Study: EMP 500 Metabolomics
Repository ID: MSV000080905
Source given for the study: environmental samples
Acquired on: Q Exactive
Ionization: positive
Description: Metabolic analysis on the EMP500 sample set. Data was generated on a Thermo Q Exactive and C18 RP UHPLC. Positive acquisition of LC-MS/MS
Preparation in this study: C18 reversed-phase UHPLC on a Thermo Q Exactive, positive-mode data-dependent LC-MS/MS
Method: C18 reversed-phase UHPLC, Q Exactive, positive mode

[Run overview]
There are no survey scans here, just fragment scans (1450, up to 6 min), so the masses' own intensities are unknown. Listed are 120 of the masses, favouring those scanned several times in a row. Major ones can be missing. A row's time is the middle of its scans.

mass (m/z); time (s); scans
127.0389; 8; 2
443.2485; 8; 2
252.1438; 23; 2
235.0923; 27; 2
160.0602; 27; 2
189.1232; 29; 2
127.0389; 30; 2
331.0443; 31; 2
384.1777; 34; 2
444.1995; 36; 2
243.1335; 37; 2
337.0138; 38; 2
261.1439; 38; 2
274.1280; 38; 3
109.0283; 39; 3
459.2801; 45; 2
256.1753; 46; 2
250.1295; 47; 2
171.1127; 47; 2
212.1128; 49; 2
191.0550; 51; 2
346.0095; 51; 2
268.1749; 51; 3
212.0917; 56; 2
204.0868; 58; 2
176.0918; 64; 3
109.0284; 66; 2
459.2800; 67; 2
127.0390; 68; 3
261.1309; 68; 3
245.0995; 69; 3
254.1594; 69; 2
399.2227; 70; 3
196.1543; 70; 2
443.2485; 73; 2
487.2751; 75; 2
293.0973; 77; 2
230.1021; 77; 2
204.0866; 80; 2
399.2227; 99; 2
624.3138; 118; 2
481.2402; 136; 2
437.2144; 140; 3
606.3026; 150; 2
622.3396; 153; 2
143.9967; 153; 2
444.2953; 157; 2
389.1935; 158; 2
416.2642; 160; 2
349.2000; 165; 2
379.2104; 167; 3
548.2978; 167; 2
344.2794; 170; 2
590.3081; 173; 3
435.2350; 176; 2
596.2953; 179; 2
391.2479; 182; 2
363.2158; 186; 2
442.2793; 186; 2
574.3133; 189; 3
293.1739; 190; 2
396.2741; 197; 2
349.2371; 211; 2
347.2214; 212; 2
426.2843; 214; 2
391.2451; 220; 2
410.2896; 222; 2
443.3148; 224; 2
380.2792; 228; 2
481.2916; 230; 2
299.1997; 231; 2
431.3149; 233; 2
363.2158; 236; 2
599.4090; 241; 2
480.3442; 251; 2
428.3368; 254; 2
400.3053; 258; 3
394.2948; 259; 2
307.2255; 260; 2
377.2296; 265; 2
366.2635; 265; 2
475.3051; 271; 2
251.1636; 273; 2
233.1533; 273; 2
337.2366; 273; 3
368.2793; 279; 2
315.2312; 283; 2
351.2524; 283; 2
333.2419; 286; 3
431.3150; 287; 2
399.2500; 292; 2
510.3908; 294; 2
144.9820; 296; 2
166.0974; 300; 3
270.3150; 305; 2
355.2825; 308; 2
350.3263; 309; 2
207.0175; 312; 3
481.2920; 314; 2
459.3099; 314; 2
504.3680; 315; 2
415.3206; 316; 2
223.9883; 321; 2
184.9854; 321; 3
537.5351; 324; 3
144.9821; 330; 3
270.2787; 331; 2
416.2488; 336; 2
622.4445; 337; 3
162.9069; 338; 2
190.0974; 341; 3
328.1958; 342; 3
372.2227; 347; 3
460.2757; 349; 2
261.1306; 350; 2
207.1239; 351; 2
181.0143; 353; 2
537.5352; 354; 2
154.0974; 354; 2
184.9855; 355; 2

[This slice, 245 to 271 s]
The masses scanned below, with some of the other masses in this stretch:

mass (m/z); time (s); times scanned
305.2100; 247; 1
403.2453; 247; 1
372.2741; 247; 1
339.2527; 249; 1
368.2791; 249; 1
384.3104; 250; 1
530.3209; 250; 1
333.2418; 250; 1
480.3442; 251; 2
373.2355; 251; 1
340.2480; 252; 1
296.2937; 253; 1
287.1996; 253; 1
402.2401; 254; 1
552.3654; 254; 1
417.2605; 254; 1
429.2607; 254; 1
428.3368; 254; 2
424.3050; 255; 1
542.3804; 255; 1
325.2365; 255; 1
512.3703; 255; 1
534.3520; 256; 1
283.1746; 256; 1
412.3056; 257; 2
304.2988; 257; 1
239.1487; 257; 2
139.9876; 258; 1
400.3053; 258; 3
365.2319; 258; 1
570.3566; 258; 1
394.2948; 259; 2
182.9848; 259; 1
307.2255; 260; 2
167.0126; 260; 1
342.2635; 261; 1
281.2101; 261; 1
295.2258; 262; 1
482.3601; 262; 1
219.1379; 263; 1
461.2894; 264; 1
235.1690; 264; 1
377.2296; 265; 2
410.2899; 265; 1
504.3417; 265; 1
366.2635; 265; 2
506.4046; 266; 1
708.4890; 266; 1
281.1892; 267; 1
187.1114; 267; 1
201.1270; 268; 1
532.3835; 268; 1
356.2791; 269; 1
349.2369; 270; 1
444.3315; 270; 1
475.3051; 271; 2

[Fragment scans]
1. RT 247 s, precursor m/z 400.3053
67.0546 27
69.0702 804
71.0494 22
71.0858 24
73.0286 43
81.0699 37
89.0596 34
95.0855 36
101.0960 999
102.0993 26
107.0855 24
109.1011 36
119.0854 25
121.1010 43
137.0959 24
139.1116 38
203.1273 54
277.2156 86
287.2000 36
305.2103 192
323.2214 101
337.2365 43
C22H42NO5+; most likely C22H38O5 as [M+NH4]+. No structure assigned.
Assigned peaks: m/z 69.0702 C5H9+; m/z 73.0286 C3H5O2+; m/z 101.0960 C6H13O+; m/z 121.1010 C9H13+; m/z 203.1273 C10H19O4+; m/z 305.2103 C19H29O3+; m/z 323.2214 C19H31O4+; m/z 337.2365 C20H33O4+

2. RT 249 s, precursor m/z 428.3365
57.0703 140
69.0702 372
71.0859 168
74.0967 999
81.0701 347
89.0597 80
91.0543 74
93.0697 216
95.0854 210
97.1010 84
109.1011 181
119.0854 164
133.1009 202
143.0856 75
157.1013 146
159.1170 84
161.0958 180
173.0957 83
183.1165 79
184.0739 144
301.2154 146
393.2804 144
Tentative composition C24H46NO5+. A better scan would help confirm this.
Assigned peaks: m/z 57.0703 C4H9+; m/z 69.0702 C5H9+; m/z 71.0859 C5H11+; m/z 81.0701 C6H9+; m/z 91.0543 C7H7+; m/z 93.0697 C7H9+; m/z 95.0854 C7H11+; m/z 97.1010 C7H13+; m/z 109.1011 C8H13+; m/z 119.0854 C9H11+; m/z 133.1009 C10H13+; m/z 143.0856 C11H11+; m/z 157.1013 C12H13+; m/z 159.1170 C12H15+; m/z 161.0958 C11H13O+; m/z 173.0957 C12H13O+; m/z 183.1165 C14H15+

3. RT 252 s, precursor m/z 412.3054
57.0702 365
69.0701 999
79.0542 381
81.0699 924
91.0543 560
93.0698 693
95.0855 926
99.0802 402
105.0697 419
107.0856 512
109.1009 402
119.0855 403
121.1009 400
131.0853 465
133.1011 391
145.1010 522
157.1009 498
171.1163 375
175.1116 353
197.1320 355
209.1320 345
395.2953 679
Tentative composition C23H42NO5+.
Assigned peaks: m/z 57.0702 C4H9+; m/z 69.0701 C5H9+; m/z 79.0542 C6H7+; m/z 81.0699 C6H9+; m/z 91.0543 C7H7+; m/z 93.0698 C7H9+; m/z 95.0855 C7H11+; m/z 99.0802 C6H11O+; m/z 105.0697 C8H9+; m/z 107.0856 C8H11+; m/z 109.1009 C8H13+; m/z 119.0855 C9H11+; m/z 121.1009 C9H13+; m/z 131.0853 C10H11+; m/z 133.1011 C10H13+; m/z 145.1010 C11H13+; m/z 157.1009 C12H13+; m/z 171.1163 C13H15+; m/z 175.1116 C12H15O+; m/z 197.1320 C15H17+; m/z 209.1320 C16H17+
Structure candidates for C23H38O5 [M+NH4]+, most likely first: Gemeprost, CCCCC(C)(C)C(O)C=CC1C(O)CC(=O)C1CCCCC=CC(=O)OC: 0.25; other: 0.75

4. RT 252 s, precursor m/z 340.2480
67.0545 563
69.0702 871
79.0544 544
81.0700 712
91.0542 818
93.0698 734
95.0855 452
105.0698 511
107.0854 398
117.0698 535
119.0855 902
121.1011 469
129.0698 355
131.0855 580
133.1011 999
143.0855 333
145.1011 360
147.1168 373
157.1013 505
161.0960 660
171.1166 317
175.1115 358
Ion formula C19H34NO4+; adduct and structure open.
Assigned peaks: m/z 67.0545 C5H7+; m/z 69.0702 C5H9+; m/z 79.0544 C6H7+; m/z 81.0700 C6H9+; m/z 91.0542 C7H7+; m/z 93.0698 C7H9+; m/z 95.0855 C7H11+; m/z 105.0698 C8H9+; m/z 107.0854 C8H11+; m/z 117.0698 C9H9+; m/z 119.0855 C9H11+; m/z 121.1011 C9H13+; m/z 129.0698 C10H9+; m/z 131.0855 C10H11+; m/z 133.1011 C10H13+; m/z 143.0855 C11H11+; m/z 145.1011 C11H13+; m/z 147.1168 C11H15+; m/z 157.1013 C12H13+; m/z 161.0960 C11H13O+; m/z 171.1166 C13H15+; m/z 175.1115 C12H15O+

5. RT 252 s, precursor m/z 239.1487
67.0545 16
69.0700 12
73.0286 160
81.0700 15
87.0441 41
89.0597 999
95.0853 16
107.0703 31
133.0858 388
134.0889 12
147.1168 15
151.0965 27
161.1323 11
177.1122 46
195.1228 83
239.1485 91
[M+H]+ of C10H22O6, probably pentaethylene glycol, OCCOCCOCCOCCOCCO.
Assigned peaks: m/z 73.0286 C3H5O2+; m/z 87.0441 C4H7O2+; m/z 89.0597 C4H9O2+ from *CCOCCO; m/z 133.0858 C6H13O3+ from *CCOCCOCCO; m/z 177.1122 C8H17O4+ from *CCOCCOCCOCCO; m/z 195.1228 C8H19O5+ (loss of C2H4O); m/z 239.1485 C10H23O6+ precursor
Structure candidates for C10H22O6 [M+H]+, most likely first: pentaethylene glycol, OCCOCCOCCOCCOCCO: 0.88; other: 0.12

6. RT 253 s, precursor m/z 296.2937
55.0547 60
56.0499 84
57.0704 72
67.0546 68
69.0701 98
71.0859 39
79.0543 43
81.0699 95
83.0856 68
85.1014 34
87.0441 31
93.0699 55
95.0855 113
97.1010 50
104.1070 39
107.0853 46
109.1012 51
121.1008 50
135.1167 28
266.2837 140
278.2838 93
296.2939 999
Ion formula C19H38NO+; adduct and structure open.
Assigned peaks: m/z 55.0547 C4H7+; m/z 56.0499 C3H6N+; m/z 57.0704 C4H9+; m/z 67.0546 C5H7+; m/z 69.0701 C5H9+; m/z 71.0859 C5H11+; m/z 79.0543 C6H7+; m/z 81.0699 C6H9+; m/z 83.0856 C6H11+; m/z 85.1014 C6H13+; m/z 93.0699 C7H9+; m/z 95.0855 C7H11+; m/z 97.1010 C7H13+; m/z 104.1070 C5H14NO+; m/z 107.0853 C8H11+; m/z 109.1012 C8H13+; m/z 121.1008 C9H13+; m/z 135.1167 C10H15+; m/z 266.2837 C18H36N+ (loss of CH2O); m/z 278.2838 C19H36N+ (loss of H2O); m/z 296.2939 C19H38NO+ precursor

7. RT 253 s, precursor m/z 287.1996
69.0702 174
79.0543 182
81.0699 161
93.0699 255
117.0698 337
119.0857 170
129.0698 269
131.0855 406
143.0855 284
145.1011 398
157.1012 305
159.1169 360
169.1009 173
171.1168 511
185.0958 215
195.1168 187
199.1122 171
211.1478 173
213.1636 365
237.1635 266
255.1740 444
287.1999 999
Ion formula C19H27O2+; adduct and structure open.
Assigned peaks: m/z 69.0702 C5H9+; m/z 79.0543 C6H7+; m/z 81.0699 C6H9+; m/z 93.0699 C7H9+; m/z 117.0698 C9H9+; m/z 119.0857 C9H11+; m/z 129.0698 C10H9+; m/z 131.0855 C10H11+; m/z 143.0855 C11H11+; m/z 145.1011 C11H13+; m/z 157.1012 C12H13+; m/z 159.1169 C12H15+; m/z 169.1009 C13H13+; m/z 171.1168 C13H15+; m/z 185.0958 C13H13O+; m/z 199.1122 C14H15O+ (loss of C5H12O); m/z 211.1478 C16H19+ (loss of C3H8O2); m/z 213.1636 C16H21+ (loss of C3H6O2); m/z 237.1635 C18H21+; m/z 255.1740 C18H23O+ (loss of CH4O); m/z 287.1999 C19H27O2+ precursor

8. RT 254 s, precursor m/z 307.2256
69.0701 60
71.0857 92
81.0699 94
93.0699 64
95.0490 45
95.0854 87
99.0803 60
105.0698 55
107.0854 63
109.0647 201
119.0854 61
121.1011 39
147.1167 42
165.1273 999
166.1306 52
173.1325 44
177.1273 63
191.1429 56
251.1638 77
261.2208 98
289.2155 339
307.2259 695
Ion formula C19H31O3+; adduct and structure open.
Assigned peaks: m/z 69.0701 C5H9+; m/z 71.0857 C5H11+; m/z 81.0699 C6H9+; m/z 93.0699 C7H9+; m/z 95.0490 C6H7O+; m/z 95.0854 C7H11+; m/z 99.0803 C6H11O+; m/z 105.0698 C8H9+; m/z 107.0854 C8H11+; m/z 109.0647 C7H9O+; m/z 119.0854 C9H11+; m/z 147.1167 C11H15+; m/z 165.1273 C11H17O+; m/z 173.1325 C13H17+; m/z 177.1273 C12H17O+; m/z 191.1429 C13H19O+; m/z 251.1638 C15H23O3+ (loss of C4H8); m/z 261.2208 C18H29O+ (loss of CH2O2); m/z 289.2155 C19H29O2+ (loss of H2O); m/z 307.2259 C19H31O3+ precursor

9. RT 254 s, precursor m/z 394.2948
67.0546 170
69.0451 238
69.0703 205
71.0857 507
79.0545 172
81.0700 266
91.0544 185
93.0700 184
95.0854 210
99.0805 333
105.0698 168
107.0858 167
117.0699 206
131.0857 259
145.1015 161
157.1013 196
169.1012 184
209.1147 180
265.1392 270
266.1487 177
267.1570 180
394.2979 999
Small ions: 169.1012 C13H13+, 157.1013 C12H13+, 145.1015 C11H13+, 131.0857 C10H11+, 117.0699 C9H9+, 107.0858 C8H11+, 105.0698 C8H9+, 99.0805 C6H11O+, 95.0854 C7H11+, 93.0700 C7H9+, 91.0544 C7H7+, 81.0700 C6H9+, 79.0545 C6H7+, 71.0857 C5H11+, 69.0703 C5H9+, 69.0451 C3H5N2+, 67.0546 C5H7+.

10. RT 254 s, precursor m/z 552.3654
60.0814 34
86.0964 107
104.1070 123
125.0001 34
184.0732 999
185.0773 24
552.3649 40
Probably PC 19:0, C27H54NO8P, as [M+H]+.
Assigned peaks: m/z 86.0964 C5H12N+; m/z 104.1070 C5H14NO+; m/z 184.0732 C5H15NO4P+; m/z 552.3649 C27H55NO8P+ precursor

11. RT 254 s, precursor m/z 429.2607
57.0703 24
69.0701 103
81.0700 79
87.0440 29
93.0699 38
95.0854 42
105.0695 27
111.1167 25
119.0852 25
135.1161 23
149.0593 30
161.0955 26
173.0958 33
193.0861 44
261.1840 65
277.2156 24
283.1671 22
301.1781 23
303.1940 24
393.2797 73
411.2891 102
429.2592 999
Tentative composition C24H38NaO5+.
Assigned peaks: m/z 57.0703 C4H9+; m/z 69.0701 C5H9+; m/z 81.0700 C6H9+; m/z 87.0440 C4H7O2+; m/z 93.0699 C7H9+; m/z 95.0854 C7H11+; m/z 105.0695 C8H9+; m/z 111.1167 C8H15+; m/z 119.0852 C9H11+; m/z 135.1161 C10H15+; m/z 149.0593 C9H9O2+; m/z 161.0955 C11H13O+; m/z 173.0958 C12H13O+; m/z 193.0861 C11H13O3+; m/z 261.1840 C17H25O2+; m/z 277.2156 C18H29O2+; m/z 283.1671 C17H24NaO2+; m/z 301.1781 C17H26NaO3+; m/z 429.2592 C24H38NaO5+ precursor

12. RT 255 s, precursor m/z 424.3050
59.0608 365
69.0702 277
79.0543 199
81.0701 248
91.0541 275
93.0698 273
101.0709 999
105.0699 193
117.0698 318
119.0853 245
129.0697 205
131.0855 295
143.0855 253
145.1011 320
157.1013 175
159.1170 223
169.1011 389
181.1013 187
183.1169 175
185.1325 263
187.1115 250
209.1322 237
C24H42NO5+; most likely C24H38O5 as [M+NH4]+. No structure assigned.
Assigned peaks: m/z 69.0702 C5H9+; m/z 79.0543 C6H7+; m/z 81.0701 C6H9+; m/z 91.0541 C7H7+; m/z 93.0698 C7H9+; m/z 105.0699 C8H9+; m/z 117.0698 C9H9+; m/z 119.0853 C9H11+; m/z 129.0697 C10H9+; m/z 131.0855 C10H11+; m/z 143.0855 C11H11+; m/z 145.1011 C11H13+; m/z 157.1013 C12H13+; m/z 159.1170 C12H15+; m/z 169.1011 C13H13+; m/z 181.1013 C14H13+; m/z 183.1169 C14H15+; m/z 185.1325 C14H17+; m/z 187.1115 C13H15O+; m/z 209.1322 C16H17+

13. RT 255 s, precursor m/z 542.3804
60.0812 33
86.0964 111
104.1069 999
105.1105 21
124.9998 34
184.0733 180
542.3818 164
Ion formula C26H57NO8P+; adduct and structure open.
Assigned peaks: m/z 86.0964 C5H12N+; m/z 104.1069 C5H14NO+; m/z 184.0733 C5H15NO4P+; m/z 542.3818 C26H57NO8P+ precursor

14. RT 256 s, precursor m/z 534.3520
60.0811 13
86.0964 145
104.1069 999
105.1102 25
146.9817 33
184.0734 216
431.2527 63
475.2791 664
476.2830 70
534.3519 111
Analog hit: LPC O-18:0 | [M+Na]+ | delta +1.9793 | +O -CH2. Formula C25H54NO7P, [M+Na]+.
Assigned peaks: m/z 60.0811 C3H10N+; m/z 86.0964 C5H12N+; m/z 104.1069 C5H14NO+; m/z 146.9817 C2H5NaO4P+; m/z 475.2791 C22H45NaO7P+ (loss of C3H9N); m/z 534.3519 C25H54NNaO7P+ precursor

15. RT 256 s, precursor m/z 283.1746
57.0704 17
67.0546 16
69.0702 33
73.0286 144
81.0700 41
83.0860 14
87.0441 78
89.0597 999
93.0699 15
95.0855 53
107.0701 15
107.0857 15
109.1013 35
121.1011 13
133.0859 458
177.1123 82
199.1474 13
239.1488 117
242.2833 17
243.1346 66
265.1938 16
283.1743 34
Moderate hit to Hexaethylene glycol, OCCOCCOCCOCCOCCOCCO; C12H26O7 as [M+H]+. The formula is firmer than the structure.
Assigned peaks: m/z 87.0441 C4H7O2+; m/z 89.0597 C4H9O2+; m/z 133.0859 C6H13O3+; m/z 177.1123 C8H17O4+; m/z 239.1488 C10H23O6+ (loss of C2H4O); m/z 283.1743 C12H27O7+ precursor

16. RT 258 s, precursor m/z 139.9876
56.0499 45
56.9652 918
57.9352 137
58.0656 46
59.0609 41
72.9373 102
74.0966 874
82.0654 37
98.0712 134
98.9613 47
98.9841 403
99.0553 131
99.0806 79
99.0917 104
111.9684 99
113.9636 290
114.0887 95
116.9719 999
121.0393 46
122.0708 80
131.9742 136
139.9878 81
Reads as inorganic or metal-containing ion.

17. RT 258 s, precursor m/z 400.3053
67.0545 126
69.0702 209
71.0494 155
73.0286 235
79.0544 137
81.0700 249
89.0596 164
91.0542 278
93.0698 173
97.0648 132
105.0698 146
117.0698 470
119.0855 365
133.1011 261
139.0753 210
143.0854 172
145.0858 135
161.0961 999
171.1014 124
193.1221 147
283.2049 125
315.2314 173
C22H42NO5+; most likely C22H38O5 as [M+NH4]+. No structure assigned. Likely class: Fatty Acyls.
Assigned peaks: m/z 67.0545 C5H7+; m/z 69.0702 C5H9+; m/z 71.0494 C4H7O+; m/z 73.0286 C3H5O2+; m/z 79.0544 C6H7+; m/z 81.0700 C6H9+; m/z 91.0542 C7H7+; m/z 93.0698 C7H9+; m/z 97.0648 C6H9O+; m/z 105.0698 C8H9+; m/z 117.0698 C9H9+; m/z 119.0855 C9H11+; m/z 133.1011 C10H13+; m/z 139.0753 C8H11O2+; m/z 143.0854 C11H11+; m/z 145.0858 C7H13O3+; m/z 161.0961 C11H13O+; m/z 171.1014 C9H15O3+; m/z 193.1221 C12H17O2+; m/z 283.2049 C20H27O+; m/z 315.2314 C21H31O2+

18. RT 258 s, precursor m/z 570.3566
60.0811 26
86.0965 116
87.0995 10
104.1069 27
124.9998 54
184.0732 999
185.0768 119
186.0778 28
LPC 22:5, C30H52NO7P, [M+H]+; lysophosphatidylcholine by its class-specific fragments.
Assigned peaks: m/z 86.0965 C5H12N+; m/z 124.9998 C2H6O4P+; m/z 184.0732 C5H15NO4P+

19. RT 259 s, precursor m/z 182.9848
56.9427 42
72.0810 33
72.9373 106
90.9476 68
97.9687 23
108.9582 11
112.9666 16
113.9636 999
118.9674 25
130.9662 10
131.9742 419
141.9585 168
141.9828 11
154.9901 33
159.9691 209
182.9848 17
Reads as inorganic or metal-containing ion.

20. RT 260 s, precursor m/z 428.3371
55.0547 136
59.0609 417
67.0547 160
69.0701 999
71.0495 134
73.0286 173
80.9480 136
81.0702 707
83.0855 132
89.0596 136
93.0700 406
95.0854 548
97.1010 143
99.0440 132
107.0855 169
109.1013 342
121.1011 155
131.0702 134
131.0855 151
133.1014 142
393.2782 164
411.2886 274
C24H46NO5+; most likely C24H42O5 as [M+NH4]+. No structure assigned.
Assigned peaks: m/z 55.0547 C4H7+; m/z 67.0547 C5H7+; m/z 69.0701 C5H9+; m/z 71.0495 C4H7O+; m/z 73.0286 C3H5O2+; m/z 81.0702 C6H9+; m/z 83.0855 C6H11+; m/z 93.0700 C7H9+; m/z 95.0854 C7H11+; m/z 97.1010 C7H13+; m/z 99.0440 C5H7O2+; m/z 107.0855 C8H11+; m/z 109.1013 C8H13+; m/z 121.1011 C9H13+; m/z 131.0702 C6H11O3+; m/z 131.0855 C10H11+; m/z 133.1014 C10H13+

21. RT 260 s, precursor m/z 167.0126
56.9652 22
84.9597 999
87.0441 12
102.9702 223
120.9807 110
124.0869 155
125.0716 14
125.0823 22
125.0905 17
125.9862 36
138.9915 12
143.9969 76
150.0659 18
Reads as calcium adduct ion (CaC5H7N2O2+).

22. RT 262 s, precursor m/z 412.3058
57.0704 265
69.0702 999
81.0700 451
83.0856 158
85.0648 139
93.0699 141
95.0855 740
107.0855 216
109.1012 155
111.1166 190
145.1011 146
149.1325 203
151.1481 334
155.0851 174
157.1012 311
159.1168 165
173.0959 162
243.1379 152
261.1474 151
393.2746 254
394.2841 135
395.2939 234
[M+NH4]+ of C23H38O5; best candidate, uncertain: Gemeprost, CCCCC(C)(C)C(O)C=CC1C(O)CC(=O)C1CCCCC=CC(=O)OC.
Assigned peaks: m/z 57.0704 C4H9+; m/z 69.0702 C5H9+; m/z 81.0700 C6H9+; m/z 83.0856 C6H11+; m/z 85.0648 C5H9O+; m/z 93.0699 C7H9+; m/z 95.0855 C7H11+; m/z 107.0855 C8H11+; m/z 109.1012 C8H13+; m/z 111.1166 C8H15+; m/z 145.1011 C11H13+; m/z 149.1325 C11H17+; m/z 151.1481 C11H19+; m/z 155.0851 C12H11+; m/z 157.1012 C12H13+; m/z 159.1168 C12H15+; m/z 173.0959 C12H13O+
Structure candidates for C23H38O5 [M+NH4]+, most likely first: Gemeprost, CCCCC(C)(C)C(O)C=CC1C(O)CC(=O)C1CCCCC=CC(=O)OC: 0.66; CC(C)=CCC(C)(C)C(O)C=CC1C(O)CC2OC(CCCCC(=O)O)CC21: 0.07; other: 0.27

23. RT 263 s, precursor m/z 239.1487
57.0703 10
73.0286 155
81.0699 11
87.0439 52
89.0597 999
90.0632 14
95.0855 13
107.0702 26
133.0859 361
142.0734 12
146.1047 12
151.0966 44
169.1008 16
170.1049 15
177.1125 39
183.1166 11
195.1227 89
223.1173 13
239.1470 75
[M+H]+ of C10H22O6, probably pentaethylene glycol, OCCOCCOCCOCCOCCO.
Assigned peaks: m/z 73.0286 C3H5O2+; m/z 87.0439 C4H7O2+; m/z 89.0597 C4H9O2+ from *CCOCCO; m/z 133.0859 C6H13O3+ from *CCOCCOCCO; m/z 151.0966 C6H15O4+ from *OCCOCCOCCO; m/z 195.1227 C8H19O5+ (loss of C2H4O); m/z 239.1470 C10H23O6+ precursor
Structure candidates for C10H22O6 [M+H]+, most likely first: pentaethylene glycol, OCCOCCOCCOCCOCCO: 0.88; other: 0.12

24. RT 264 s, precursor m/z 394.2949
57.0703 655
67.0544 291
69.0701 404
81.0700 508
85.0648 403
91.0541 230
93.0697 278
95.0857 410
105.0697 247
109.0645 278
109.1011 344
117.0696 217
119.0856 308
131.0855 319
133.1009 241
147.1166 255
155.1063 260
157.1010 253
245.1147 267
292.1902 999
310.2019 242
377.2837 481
Tentative composition C23H40NO4+.
Assigned peaks: m/z 57.0703 C4H9+; m/z 67.0544 C5H7+; m/z 69.0701 C5H9+; m/z 81.0700 C6H9+; m/z 85.0648 C5H9O+; m/z 91.0541 C7H7+; m/z 93.0697 C7H9+; m/z 95.0857 C7H11+; m/z 105.0697 C8H9+; m/z 109.0645 C7H9O+; m/z 109.1011 C8H13+; m/z 117.0696 C9H9+; m/z 119.0856 C9H11+; m/z 131.0855 C10H11+; m/z 133.1009 C10H13+; m/z 147.1166 C11H15+; m/z 155.1063 C9H15O2+; m/z 157.1010 C12H13+; m/z 292.1902 C17H26NO3+; m/z 310.2019 C17H28NO4+ (loss of C6H12)

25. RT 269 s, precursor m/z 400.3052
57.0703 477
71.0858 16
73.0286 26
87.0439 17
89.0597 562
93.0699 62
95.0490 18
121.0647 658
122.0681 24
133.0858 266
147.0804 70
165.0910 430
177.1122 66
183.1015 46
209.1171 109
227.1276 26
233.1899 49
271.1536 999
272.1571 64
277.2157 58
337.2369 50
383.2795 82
[M+NH4]+ of C22H38O5, probably Triton X-45(n=4), CC(C)(C)CC(C)(C)c1ccc(OCCOCCOCCOCCO)cc1. Likely class: Benzene and substituted derivatives.
Assigned peaks: m/z 57.0703 C4H9+ from *C(C)(C)C; m/z 93.0699 C7H9+; m/z 121.0647 C8H9O+; m/z 147.0804 C10H11O+; m/z 165.0910 C10H13O2+; m/z 183.1015 C10H15O3+; m/z 209.1171 C12H17O3+; m/z 271.1536 C14H23O5+ from *c1ccc(OCCOCCOCCOCCO)cc1; m/z 337.2369 C20H33O4+ from *OCCOCCOCCOc1ccc(C(C)(C)CC(C)(C)C)cc1; m/z 383.2795 C22H39O5+ (loss of NH3)
Structure candidates for C22H38O5 [M+NH4]+, most likely first: Triton X-45(n=4), CC(C)(C)CC(C)(C)c1ccc(OCCOCCOCCOCCO)cc1: 0.80; other: 0.20

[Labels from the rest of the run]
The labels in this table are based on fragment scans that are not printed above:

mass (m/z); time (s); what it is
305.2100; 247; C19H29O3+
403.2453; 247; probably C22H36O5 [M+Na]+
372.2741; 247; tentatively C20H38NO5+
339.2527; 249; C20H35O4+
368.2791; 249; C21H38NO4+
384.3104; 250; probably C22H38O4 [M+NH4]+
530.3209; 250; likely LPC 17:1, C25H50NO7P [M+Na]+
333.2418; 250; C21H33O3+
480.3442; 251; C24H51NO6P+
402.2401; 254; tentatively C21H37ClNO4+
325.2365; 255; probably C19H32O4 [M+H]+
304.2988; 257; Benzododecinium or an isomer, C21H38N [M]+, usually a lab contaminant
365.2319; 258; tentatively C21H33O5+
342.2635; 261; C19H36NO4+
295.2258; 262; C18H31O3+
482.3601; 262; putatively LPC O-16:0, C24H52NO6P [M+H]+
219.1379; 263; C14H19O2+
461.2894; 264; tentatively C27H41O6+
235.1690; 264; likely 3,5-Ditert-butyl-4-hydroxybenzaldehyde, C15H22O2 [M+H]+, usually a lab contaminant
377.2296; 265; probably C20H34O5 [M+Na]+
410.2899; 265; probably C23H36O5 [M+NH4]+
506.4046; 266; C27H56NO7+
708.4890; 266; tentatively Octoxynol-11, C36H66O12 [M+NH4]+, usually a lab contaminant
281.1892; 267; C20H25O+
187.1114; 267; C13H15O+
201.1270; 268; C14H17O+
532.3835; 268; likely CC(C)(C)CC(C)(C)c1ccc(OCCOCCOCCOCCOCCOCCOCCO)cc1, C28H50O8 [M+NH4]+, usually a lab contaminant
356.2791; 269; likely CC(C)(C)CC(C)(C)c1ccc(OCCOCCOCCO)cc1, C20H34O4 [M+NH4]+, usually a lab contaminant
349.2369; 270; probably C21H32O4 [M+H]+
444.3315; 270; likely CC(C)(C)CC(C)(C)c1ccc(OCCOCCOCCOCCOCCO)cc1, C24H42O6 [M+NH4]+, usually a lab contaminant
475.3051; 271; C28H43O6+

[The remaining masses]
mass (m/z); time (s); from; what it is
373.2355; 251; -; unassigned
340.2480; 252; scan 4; C19H34NO4+
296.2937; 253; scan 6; C19H38NO+
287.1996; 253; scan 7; C19H27O2+
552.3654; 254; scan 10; likely PC 19:0, C27H54NO8P [M+H]+
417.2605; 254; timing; probably [M+Na]+ of the molecule that gives 412.3056 (tentatively Gemeprost)
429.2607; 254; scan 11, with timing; probably [M+Na]+ of the molecule that gives 424.3050 (C24H38O5)
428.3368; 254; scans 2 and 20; probably C24H42O5 [M+NH4]+
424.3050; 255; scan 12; probably C24H38O5 [M+NH4]+
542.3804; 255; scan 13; C26H57NO8P+
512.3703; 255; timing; probably [M+H]+ of the molecule that gives 534.3520 (C25H54NO7P)
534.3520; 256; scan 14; probably C25H54NO7P [M+Na]+
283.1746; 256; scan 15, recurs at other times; tentatively Hexaethylene glycol or an isomer, C12H26O7 [M+H]+, usually a lab contaminant (perhaps background, or a peak's tail)
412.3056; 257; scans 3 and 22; tentatively Gemeprost, C23H38O5 [M+NH4]+
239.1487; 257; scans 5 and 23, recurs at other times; likely pentaethylene glycol, C10H22O6 [M+H]+, usually a lab contaminant (perhaps background, or a peak's tail)
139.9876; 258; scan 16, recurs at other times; probably an inorganic or metal-containing ion (perhaps background, or a peak's tail)
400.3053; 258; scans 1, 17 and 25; likely Triton X-45(n=4), C22H38O5 [M+NH4]+, usually a lab contaminant
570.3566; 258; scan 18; LPC 22:5, C30H52NO7P [M+H]+
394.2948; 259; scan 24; tentatively C23H40NO4+
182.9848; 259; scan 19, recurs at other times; probably an inorganic or metal-containing ion (perhaps background, or a peak's tail)
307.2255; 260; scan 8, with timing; probably [M+H-H2O]+ of the molecule that gives 325.2365 (C19H32O4)
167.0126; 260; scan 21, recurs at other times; probably a calcium adduct ion (perhaps background, or a peak's tail)
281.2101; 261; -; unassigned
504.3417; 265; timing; probably [M+Na]+ of the molecule that gives 482.3601 (putatively LPC O-16:0)
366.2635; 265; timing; probably [M+NH4]+ of the molecule that gives 349.2369 (C21H32O4)

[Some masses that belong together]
- At 255 s, 2 masses probably come from one molecule, C24H38O5: 424.3050 [M+NH4]+ and 429.2607 [M+Na]+.
- At 255 s, 2 masses probably come from one molecule, C19H32O4: 325.2365 [M+H]+ and 307.2255 [M+H-H2O]+.
- At 256 s, 2 masses probably come from one molecule, C25H54NO7P: 534.3520 [M+Na]+ and 512.3703 [M+H]+.
- At 257 s, 2 masses probably come from one molecule, tentatively Gemeprost (C23H38O5): 412.3056 [M+NH4]+ and 417.2605 [M+Na]+.
- At 262 s, 2 masses probably come from one molecule, putatively LPC O-16:0 (C24H52NO6P): 482.3601 [M+H]+ and 504.3417 [M+Na]+.
- At 270 s, 2 masses probably come from one molecule, C21H32O4: 349.2369 [M+H]+ and 366.2635 [M+NH4]+.